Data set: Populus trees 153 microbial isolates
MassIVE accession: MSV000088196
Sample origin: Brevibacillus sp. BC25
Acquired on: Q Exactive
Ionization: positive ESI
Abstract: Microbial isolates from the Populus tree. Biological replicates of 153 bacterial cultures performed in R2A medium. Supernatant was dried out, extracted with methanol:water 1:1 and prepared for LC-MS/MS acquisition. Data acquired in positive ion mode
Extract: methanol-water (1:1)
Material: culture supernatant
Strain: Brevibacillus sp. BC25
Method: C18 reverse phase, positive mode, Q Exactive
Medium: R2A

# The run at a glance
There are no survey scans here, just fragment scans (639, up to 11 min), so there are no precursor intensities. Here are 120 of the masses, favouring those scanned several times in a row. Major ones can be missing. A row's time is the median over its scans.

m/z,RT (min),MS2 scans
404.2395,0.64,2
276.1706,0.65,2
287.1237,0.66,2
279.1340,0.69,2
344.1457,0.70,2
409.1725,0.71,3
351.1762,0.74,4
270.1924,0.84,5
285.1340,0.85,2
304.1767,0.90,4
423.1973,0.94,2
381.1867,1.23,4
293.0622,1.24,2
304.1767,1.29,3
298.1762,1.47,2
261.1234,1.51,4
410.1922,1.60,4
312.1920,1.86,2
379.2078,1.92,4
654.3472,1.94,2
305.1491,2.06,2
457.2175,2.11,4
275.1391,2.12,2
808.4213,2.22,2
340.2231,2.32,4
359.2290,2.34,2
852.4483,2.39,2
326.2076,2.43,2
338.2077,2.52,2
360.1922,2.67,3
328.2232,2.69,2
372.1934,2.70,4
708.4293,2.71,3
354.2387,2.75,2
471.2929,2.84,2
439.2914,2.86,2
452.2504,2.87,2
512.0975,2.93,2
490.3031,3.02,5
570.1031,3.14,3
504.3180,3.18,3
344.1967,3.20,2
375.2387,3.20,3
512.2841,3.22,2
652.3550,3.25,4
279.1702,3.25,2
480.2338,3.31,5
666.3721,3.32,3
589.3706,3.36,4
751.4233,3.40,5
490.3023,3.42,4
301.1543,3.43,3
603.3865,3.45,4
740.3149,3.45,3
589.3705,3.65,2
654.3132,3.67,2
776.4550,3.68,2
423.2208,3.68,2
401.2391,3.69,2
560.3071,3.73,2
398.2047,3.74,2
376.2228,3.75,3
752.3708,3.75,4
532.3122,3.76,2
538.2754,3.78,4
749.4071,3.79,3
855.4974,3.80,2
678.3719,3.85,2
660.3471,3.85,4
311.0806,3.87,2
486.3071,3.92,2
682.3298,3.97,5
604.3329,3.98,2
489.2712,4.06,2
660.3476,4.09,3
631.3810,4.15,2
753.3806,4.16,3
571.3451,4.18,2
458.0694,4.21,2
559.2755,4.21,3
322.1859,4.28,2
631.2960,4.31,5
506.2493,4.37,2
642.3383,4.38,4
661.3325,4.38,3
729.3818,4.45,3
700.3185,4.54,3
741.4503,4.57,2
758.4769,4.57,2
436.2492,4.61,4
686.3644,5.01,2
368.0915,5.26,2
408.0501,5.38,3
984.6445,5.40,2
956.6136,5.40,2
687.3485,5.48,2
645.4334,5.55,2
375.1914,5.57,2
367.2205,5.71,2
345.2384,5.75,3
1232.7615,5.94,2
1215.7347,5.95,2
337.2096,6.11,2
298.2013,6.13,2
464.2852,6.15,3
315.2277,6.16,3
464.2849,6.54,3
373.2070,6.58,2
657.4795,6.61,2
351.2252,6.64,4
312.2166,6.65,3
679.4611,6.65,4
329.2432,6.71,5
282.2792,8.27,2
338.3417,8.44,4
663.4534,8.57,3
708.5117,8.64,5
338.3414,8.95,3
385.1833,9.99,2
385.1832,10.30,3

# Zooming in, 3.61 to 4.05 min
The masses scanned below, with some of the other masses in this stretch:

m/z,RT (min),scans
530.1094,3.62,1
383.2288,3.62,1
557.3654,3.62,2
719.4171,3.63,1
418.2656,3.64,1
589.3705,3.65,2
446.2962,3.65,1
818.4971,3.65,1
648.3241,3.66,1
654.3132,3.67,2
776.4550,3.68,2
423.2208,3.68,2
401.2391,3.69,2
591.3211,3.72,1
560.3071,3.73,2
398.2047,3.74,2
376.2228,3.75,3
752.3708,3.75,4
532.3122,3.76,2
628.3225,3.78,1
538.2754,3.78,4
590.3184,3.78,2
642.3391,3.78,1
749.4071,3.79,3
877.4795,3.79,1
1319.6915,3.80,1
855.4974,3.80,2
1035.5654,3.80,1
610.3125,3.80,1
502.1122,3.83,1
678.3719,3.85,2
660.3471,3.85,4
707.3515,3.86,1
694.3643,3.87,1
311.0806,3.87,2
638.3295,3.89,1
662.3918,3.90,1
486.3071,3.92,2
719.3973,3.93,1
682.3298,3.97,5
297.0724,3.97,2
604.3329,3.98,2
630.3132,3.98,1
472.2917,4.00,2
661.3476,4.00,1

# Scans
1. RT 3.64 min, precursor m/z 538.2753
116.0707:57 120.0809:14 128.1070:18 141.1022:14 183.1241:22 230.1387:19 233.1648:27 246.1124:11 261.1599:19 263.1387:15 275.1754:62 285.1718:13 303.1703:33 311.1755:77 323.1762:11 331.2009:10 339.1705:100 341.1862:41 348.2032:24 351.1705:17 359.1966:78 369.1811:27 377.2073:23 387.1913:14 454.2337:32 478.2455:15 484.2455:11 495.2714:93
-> Ion formula probably C26H40N3O9+. Estimated probability 0.56.
Annotated peaks:
  495.2714: C25H39N2O8+ loss of HNCO
  484.2455: C26H34N3O6+ loss of 3 H2O
  478.2455: C25H36NO8+ loss of CH4N2O
  454.2337: C25H32N3O5+
  387.1913: C21H27N2O5+
  377.2073: C20H29N2O5+
  359.1966: C20H27N2O4+
  348.2032: C16H30NO7+
  341.1862: C20H25N2O3+
  331.2009: C19H27N2O3+
  311.1755: C19H23N2O2+
  303.1703: C17H23N2O3+
  285.1718: C18H23NO2+•
  275.1754: C16H23N2O2+
  263.1387: C14H19N2O3+
  261.1599: C15H21N2O2+
  246.1124: C14H16NO3+
  233.1648: C14H21N2O+
  230.1387: C11H20NO4+
  141.1022: C7H13N2O+
  128.1070: C7H14NO+
  120.0809: C8H10N+
  116.0707: C5H10NO2+

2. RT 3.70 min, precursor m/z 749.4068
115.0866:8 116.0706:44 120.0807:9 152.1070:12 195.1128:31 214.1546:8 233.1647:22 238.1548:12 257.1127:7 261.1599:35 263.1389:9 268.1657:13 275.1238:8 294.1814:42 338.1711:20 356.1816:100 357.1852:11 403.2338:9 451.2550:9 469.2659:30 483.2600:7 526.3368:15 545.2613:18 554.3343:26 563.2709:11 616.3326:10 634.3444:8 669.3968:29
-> Fragments with one fitting formula: 152.1070 C9H14NO+, 120.0807 C8H10N+, 116.0706 C5H10NO2+, 115.0866 C5H11N2O+.

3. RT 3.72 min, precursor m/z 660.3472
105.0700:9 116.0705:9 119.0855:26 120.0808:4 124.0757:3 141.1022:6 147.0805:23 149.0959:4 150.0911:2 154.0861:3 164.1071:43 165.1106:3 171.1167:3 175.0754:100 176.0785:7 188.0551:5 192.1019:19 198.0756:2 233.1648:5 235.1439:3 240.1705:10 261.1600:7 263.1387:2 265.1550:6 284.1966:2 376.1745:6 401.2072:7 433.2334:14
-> Fragments with one fitting formula: 164.1071 C10H14NO+, 141.1022 C7H13N2O+, 119.0855 C9H11+, 116.0705 C5H10NO2+, 105.0700 C8H9+.

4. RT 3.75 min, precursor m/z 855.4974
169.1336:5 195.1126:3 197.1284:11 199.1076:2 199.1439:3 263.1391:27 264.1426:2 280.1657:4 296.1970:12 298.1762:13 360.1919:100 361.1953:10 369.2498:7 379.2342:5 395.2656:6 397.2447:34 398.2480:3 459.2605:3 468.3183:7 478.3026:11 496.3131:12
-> [M+H]+ of C43H66N8O10; a weak lead is CC(C)C(NC(=O)C(NC(=O)C1CCCN1C(=O)C(N)C(C)O)C(C)C)C(=O)NC(C(=O)N1CCCC1C(=O)N1CCCC1C(=O)NC(Cc1ccccc1)C(=O)O)C(C)C or something close to it. Estimated probability 0.63. Likely class: Polypeptides.
Annotated peaks:
  360.1919: C19H26N3O4+
  298.1762: C14H24N3O4+
  296.1970: C15H26N3O3+
  263.1391: C14H19N2O3+
  197.1284: C10H17N2O2+
  169.1336: C9H17N2O+

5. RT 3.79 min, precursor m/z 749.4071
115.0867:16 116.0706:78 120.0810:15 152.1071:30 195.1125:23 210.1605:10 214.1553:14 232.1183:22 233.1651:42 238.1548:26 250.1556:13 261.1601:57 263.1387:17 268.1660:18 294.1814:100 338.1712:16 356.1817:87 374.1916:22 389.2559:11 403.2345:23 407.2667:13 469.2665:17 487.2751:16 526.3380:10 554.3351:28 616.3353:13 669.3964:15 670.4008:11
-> Fragments with one fitting formula: 152.1071 C9H14NO+, 120.0810 C8H10N+, 116.0706 C5H10NO2+, 115.0867 C5H11N2O+. Often a marker: 120.0810 (phenylalanine immonium); isomers are possible.

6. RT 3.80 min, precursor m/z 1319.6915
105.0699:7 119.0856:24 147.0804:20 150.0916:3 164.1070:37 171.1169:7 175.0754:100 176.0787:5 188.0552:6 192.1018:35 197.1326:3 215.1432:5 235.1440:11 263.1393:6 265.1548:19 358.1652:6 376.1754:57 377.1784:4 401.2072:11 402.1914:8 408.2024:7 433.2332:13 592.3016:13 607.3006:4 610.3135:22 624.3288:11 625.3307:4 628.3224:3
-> Fragments with one fitting formula: 171.1169 C13H15+, 164.1070 C10H14NO+, 119.0856 C9H11+, 105.0699 C8H9+.

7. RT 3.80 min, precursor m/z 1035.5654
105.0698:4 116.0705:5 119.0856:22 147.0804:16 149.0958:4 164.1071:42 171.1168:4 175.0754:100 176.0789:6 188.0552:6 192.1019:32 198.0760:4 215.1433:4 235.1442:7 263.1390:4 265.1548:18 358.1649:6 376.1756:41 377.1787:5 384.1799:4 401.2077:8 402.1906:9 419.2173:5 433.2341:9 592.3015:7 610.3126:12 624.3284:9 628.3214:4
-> Fragments with one fitting formula: 164.1071 C10H14NO+, 119.0856 C9H11+, 116.0705 C5H10NO2+.

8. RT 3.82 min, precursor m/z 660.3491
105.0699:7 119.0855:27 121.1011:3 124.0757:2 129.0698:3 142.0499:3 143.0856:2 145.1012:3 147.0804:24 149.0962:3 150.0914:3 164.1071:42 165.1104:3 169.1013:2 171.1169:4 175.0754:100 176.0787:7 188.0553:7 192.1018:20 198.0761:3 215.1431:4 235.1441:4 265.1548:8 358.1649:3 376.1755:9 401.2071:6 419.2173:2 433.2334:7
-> Fragments with one fitting formula: 164.1071 C10H14NO+, 119.0855 C9H11+, 105.0699 C8H9+. Ranked ion formulas (unconfirmed): C34H50N3O10+, score 0.15.

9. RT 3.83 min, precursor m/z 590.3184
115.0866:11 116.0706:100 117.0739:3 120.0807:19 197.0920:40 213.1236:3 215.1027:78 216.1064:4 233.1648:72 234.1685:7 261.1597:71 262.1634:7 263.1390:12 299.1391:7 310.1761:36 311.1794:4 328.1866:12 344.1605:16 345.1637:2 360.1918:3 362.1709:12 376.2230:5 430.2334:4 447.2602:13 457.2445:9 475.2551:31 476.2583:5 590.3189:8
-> C29H44N5O8+; most likely C29H43N5O8 as [M+H]+. No structure assigned. Estimated probability 1.00.
Annotated peaks:
  590.3189: C29H44N5O8+ (precursor)
  475.2551: C24H35N4O6+
  457.2445: C24H33N4O5+
  447.2602: C23H35N4O5+
  376.2230: C20H30N3O4+
  362.1709: C18H24N3O5+
  344.1605: C18H22N3O4+
  328.1866: C15H26N3O5+
  310.1761: C15H24N3O4+
  299.1391: C17H19N2O3+
  263.1390: C14H19N2O3+
  261.1597: C15H21N2O2+
  233.1648: C14H21N2O+
  215.1027: C9H15N2O4+
  197.0920: C9H13N2O3+
  120.0807: C8H10N+
  116.0706: C5H10NO2+
  115.0866: C5H11N2O+

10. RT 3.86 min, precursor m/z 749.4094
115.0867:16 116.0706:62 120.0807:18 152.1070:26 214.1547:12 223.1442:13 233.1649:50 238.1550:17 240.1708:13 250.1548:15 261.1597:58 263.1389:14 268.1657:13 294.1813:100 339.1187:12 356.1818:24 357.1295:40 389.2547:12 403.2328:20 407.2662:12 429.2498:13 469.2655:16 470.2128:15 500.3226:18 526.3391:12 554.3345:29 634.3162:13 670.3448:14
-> Fragments with one fitting formula: 152.1070 C9H14NO+, 120.0807 C8H10N+, 116.0706 C5H10NO2+, 115.0867 C5H11N2O+. Often a marker: 120.0807 (phenylalanine immonium); isomers are possible.

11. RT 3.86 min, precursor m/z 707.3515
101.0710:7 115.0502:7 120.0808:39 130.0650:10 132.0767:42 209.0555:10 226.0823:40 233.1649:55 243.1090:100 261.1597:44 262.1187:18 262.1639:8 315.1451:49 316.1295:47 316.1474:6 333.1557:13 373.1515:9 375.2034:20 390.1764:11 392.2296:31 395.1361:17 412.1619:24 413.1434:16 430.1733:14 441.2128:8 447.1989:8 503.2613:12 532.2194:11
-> C35H47N8O8+; most likely C35H46N8O8 as [M+H]+. No structure assigned. Estimated probability 0.99.
Annotated peaks:
  532.2194: C28H30N5O6+
  503.2613: C24H35N6O6+
  447.1989: C20H27N6O6+
  441.2128: C23H29N4O5+
  430.1733: C20H24N5O6+
  413.1434: C15H21N6O8+
  412.1619: C20H22N5O5+
  395.1361: C20H19N4O5+
  262.1187: C13H16N3O3+
  261.1597: C15H21N2O2+
  243.1090: C9H15N4O4+
  233.1649: C14H21N2O+
  226.0823: C9H12N3O4+
  209.0555: C9H9N2O4+
  132.0767: C4H10N3O2+
  130.0650: C9H8N+
  120.0808: C8H10N+
  115.0502: C4H7N2O2+
  101.0710: C4H9N2O+

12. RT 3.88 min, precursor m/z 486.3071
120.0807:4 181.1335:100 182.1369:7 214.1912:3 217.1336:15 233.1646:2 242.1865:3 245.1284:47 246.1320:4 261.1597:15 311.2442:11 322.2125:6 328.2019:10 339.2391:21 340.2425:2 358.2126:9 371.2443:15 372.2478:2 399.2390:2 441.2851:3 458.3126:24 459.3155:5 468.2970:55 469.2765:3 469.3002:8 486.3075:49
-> C26H40N5O4+; most likely C26H39N5O4 as [M+H]+. No structure assigned. Estimated probability 0.99. Likely class: Carboxylic acids and derivatives.
Annotated peaks:
  486.3075: C26H40N5O4+ (precursor)
  468.2970: C26H38N5O3+ loss of H2O
  458.3126: C25H40N5O3+ loss of CO
  371.2443: C21H31N4O2+
  358.2126: C20H28N3O3+
  339.2391: C17H31N4O3+
  328.2019: C19H26N3O2+
  322.2125: C17H28N3O3+
  311.2442: C16H31N4O2+
  261.1597: C15H21N2O2+
  245.1284: C14H17N2O2+
  217.1336: C13H17N2O+
  181.1335: C10H17N2O+

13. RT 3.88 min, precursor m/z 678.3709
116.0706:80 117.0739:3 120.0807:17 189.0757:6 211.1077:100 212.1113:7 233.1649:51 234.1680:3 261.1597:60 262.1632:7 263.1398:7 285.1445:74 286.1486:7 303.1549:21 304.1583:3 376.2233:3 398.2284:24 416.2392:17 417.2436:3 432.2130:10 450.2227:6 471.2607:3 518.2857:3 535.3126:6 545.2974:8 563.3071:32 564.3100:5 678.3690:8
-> Fragments with one fitting formula: 120.0807 C8H10N+, 116.0706 C5H10NO2+. Often a marker: 120.0807 (phenylalanine immonium); isomers are possible.

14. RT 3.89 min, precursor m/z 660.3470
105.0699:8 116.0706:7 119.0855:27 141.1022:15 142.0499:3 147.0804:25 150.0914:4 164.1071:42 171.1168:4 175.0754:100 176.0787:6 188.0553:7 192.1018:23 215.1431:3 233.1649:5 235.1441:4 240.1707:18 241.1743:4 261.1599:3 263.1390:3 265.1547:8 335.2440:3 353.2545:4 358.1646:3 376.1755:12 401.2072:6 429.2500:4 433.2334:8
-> Fragments with one fitting formula: 164.1071 C10H14NO+, 141.1022 C7H13N2O+, 119.0855 C9H11+, 116.0706 C5H10NO2+, 105.0699 C8H9+.

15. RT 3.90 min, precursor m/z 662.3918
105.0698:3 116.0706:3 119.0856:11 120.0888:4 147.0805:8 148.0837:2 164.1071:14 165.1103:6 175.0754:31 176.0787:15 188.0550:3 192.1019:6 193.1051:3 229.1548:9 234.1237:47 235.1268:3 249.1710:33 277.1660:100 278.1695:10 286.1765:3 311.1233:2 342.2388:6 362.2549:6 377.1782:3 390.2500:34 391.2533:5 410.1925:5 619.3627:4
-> Fragments with one fitting formula: 164.1071 C10H14NO+, 119.0856 C9H11+.

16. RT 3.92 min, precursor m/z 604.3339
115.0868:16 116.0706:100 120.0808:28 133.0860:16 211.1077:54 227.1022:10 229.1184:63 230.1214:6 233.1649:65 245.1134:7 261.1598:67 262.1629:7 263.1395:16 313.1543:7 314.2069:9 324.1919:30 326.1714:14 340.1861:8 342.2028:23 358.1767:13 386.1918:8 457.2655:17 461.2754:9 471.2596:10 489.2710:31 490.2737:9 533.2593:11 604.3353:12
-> C30H46N5O8+; most likely C30H45N5O8 as [M+H]+. No structure assigned. Estimated probability 0.99.
Annotated peaks:
  604.3353: C30H46N5O8+ (precursor)
  533.2593: C26H37N4O8+ loss of C4H9N
  489.2710: C25H37N4O6+
  471.2596: C25H35N4O5+
  461.2754: C24H37N4O5+
  457.2655: C21H37N4O7+
  386.1918: C17H28N3O7+
  358.1767: C19H24N3O4+
  342.2028: C16H28N3O5+
  340.1861: C16H26N3O5+
  326.1714: C15H24N3O5+
  324.1919: C16H26N3O4+
  314.2069: C15H28N3O4+
  313.1543: C18H21N2O3+
  263.1395: C14H19N2O3+
  261.1598: C15H21N2O2+
  245.1134: C10H17N2O5+
  233.1649: C14H21N2O+
  229.1184: C10H17N2O4+
  227.1022: C10H15N2O4+
  211.1077: C10H15N2O3+
  120.0808: C8H10N+
  116.0706: C5H10NO2+
  115.0868: C5H11N2O+

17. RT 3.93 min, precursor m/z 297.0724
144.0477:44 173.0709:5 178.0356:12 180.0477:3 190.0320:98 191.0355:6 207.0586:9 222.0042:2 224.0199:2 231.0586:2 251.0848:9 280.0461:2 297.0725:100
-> Likely OCC1CSC(C2CSC(c3ccccc3O)=N2)N1 (C13H16N2O2S2, [M+H]+). Estimated probability 0.78. Likely class: Phenols.
Annotated peaks:
  297.0725: C13H17N2O2S2+ (precursor)
  251.0848: C12H15N2O2S+ loss of CH2S
  207.0586: C10H11N2OS+ loss of C3H6OS
  190.0320: C10H8NOS+
  178.0356: C6H12NOS2+
  173.0709: C10H9N2O+
  144.0477: C6H10NOS+
Possible structures for C13H16N2O2S2 [M+H]+ (probability):
  OCC1CSC(C2CSC(c3ccccc3O)=N2)N1, p=78%
  none of these, p=22%

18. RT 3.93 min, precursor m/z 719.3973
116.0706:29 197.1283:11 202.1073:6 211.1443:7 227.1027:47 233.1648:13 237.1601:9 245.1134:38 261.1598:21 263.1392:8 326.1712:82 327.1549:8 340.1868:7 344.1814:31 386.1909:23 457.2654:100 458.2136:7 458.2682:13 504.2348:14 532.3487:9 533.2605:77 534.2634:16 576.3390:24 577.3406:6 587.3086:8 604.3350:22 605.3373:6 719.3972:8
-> Fragments with one fitting formula: 116.0706 C5H10NO2+.

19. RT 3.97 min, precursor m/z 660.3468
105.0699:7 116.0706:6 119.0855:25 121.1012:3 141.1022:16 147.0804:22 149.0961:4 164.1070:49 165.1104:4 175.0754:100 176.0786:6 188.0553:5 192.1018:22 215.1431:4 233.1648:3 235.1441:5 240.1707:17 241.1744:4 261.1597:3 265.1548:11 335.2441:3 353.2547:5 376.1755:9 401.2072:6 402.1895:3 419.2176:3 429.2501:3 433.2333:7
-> Fragments with one fitting formula: 164.1070 C10H14NO+, 141.1022 C7H13N2O+, 119.0855 C9H11+, 116.0706 C5H10NO2+, 105.0699 C8H9+.

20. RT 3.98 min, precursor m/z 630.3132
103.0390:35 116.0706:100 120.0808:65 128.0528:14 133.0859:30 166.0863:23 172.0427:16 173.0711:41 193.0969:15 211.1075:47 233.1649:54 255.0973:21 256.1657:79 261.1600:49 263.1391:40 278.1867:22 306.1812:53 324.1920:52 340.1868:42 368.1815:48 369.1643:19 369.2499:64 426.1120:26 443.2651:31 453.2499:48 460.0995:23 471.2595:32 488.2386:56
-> Ion formula probably C31H44N5O9+. Estimated probability 0.56.
Annotated peaks:
  488.2386: C25H34N3O7+
  369.1643: C15H23N5O6+•
  368.1815: C17H26N3O6+
  340.1868: C16H26N3O5+
  324.1920: C16H26N3O4+
  306.1812: C16H24N3O3+
  278.1867: C15H24N3O2+
  263.1391: C14H19N2O3+
  261.1600: C15H21N2O2+
  256.1657: C12H22N3O3+
  255.0973: C11H15N2O5+
  233.1649: C14H21N2O+
  211.1075: C10H15N2O3+
  193.0969: C10H13N2O2+
  173.0711: C10H9N2O+
  166.0863: C9H12NO2+
  120.0808: C8H10N+
  116.0706: C5H10NO2+
  103.0390: C4H7O3+

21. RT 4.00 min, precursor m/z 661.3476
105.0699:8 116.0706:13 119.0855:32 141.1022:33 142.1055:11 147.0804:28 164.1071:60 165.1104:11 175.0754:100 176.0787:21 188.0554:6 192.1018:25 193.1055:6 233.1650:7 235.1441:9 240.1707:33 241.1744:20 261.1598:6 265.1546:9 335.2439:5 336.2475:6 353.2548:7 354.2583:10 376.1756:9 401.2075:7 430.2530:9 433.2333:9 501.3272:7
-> Fragments with one fitting formula: 164.1071 C10H14NO+, 141.1022 C7H13N2O+, 119.0855 C9H11+, 116.0706 C5H10NO2+, 105.0699 C8H9+.

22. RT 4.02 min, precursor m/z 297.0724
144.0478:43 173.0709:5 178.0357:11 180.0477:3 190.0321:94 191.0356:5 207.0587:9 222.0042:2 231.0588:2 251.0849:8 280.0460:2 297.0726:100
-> Likely OCC1CSC(C2CSC(c3ccccc3O)=N2)N1 (C13H16N2O2S2, [M+H]+). Estimated probability 0.78.
Annotated peaks:
  297.0726: C13H17N2O2S2+ (precursor)
  251.0849: C12H15N2O2S+ loss of CH2S
  207.0587: C10H11N2OS+ loss of C3H6OS
  190.0321: C10H8NOS+
  178.0357: C6H12NOS2+
  173.0709: C10H9N2O+
  144.0478: C6H10NOS+
Possible structures for C13H16N2O2S2 [M+H]+ (probability):
  OCC1CSC(C2CSC(c3ccccc3O)=N2)N1, p=78%
  none of these, p=22%

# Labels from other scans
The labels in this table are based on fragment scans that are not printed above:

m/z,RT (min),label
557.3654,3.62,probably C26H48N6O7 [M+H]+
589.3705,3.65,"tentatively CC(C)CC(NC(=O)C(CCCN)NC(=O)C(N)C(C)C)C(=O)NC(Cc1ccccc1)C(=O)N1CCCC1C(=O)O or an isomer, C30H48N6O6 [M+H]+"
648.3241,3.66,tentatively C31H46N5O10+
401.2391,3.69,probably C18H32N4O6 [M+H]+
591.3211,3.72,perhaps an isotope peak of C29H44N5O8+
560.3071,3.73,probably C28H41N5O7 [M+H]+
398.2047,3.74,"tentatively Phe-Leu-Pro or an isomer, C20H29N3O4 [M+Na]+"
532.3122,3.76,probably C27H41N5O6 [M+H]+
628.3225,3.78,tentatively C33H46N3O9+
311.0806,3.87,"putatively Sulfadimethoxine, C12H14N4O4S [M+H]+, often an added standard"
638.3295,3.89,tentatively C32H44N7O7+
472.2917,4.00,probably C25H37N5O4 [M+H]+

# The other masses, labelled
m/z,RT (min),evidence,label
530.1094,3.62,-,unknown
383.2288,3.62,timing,probably [M+H-H2O]+ of the molecule that gives 401.2391 (C18H32N4O6)
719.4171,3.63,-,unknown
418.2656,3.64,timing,probably [M+NH4]+ of the molecule that gives 401.2391 (C18H32N4O6)
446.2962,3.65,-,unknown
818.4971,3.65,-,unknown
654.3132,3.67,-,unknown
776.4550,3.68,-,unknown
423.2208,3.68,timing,probably [M+Na]+ of the molecule that gives 401.2391 (C18H32N4O6)
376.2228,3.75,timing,probably [M+H]+ of the molecule that gives 398.2047 (tentatively Phe-Leu-Pro or an isomer)
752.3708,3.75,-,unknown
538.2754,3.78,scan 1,tentatively C26H40N3O9+
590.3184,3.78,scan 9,probably C29H43N5O8 [M+H]+
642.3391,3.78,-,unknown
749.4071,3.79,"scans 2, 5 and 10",unknown
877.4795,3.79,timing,probably [M+Na]+ of the molecule that gives 855.4974 (C43H66N8O10)
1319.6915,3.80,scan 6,unknown
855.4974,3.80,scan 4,"tentatively CC(C)C(NC(=O)C(NC(=O)C1CCCN1C(=O)C(N)C(C)O)C(C)C)C(=O)NC(C(=O)N1CCCC1C(=O)N1CCCC1C(=O)NC(Cc1ccccc1)C(=O)O)C(C)C or an isomer, C43H66N8O10 [M+H]+"
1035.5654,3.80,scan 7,unknown
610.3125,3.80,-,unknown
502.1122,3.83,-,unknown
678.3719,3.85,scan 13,unknown
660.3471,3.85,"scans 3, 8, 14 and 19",unknown
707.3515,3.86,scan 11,probably C35H46N8O8 [M+H]+
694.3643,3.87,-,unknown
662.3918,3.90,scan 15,unknown
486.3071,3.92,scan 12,probably C26H39N5O4 [M+H]+
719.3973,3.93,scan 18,unknown
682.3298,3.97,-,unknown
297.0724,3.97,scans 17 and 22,"likely OCC1CSC(C2CSC(c3ccccc3O)=N2)N1, C13H16N2O2S2 [M+H]+"
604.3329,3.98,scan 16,probably C30H45N5O8 [M+H]+
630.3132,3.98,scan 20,tentatively C31H44N5O9+
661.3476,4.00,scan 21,unknown

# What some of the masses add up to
- At 3.69 min, 4 masses probably come from one molecule, C18H32N4O6: 401.2391 [M+H]+, 423.2208 [M+Na]+, 418.2656 [M+NH4]+ and 383.2288 [M+H-H2O]+.
- At 3.74 min, 2 masses probably come from one molecule, tentatively Phe-Leu-Pro or an isomer (C20H29N3O4): 398.2047 [M+Na]+ and 376.2228 [M+H]+.
- At 3.80 min, 2 masses probably come from one molecule, tentatively CC(C)C(NC(=O)C(NC(=O)C1CCCN1C(=O)C(N)C(C)O)C(C)C)C(=O)NC(C(=O)N1CCCC1C(=O)N1CCCC1C(=O)NC(Cc1ccccc1)C(=O)O)C(C)C or an isomer (C43H66N8O10): 855.4974 [M+H]+ and 877.4795 [M+Na]+.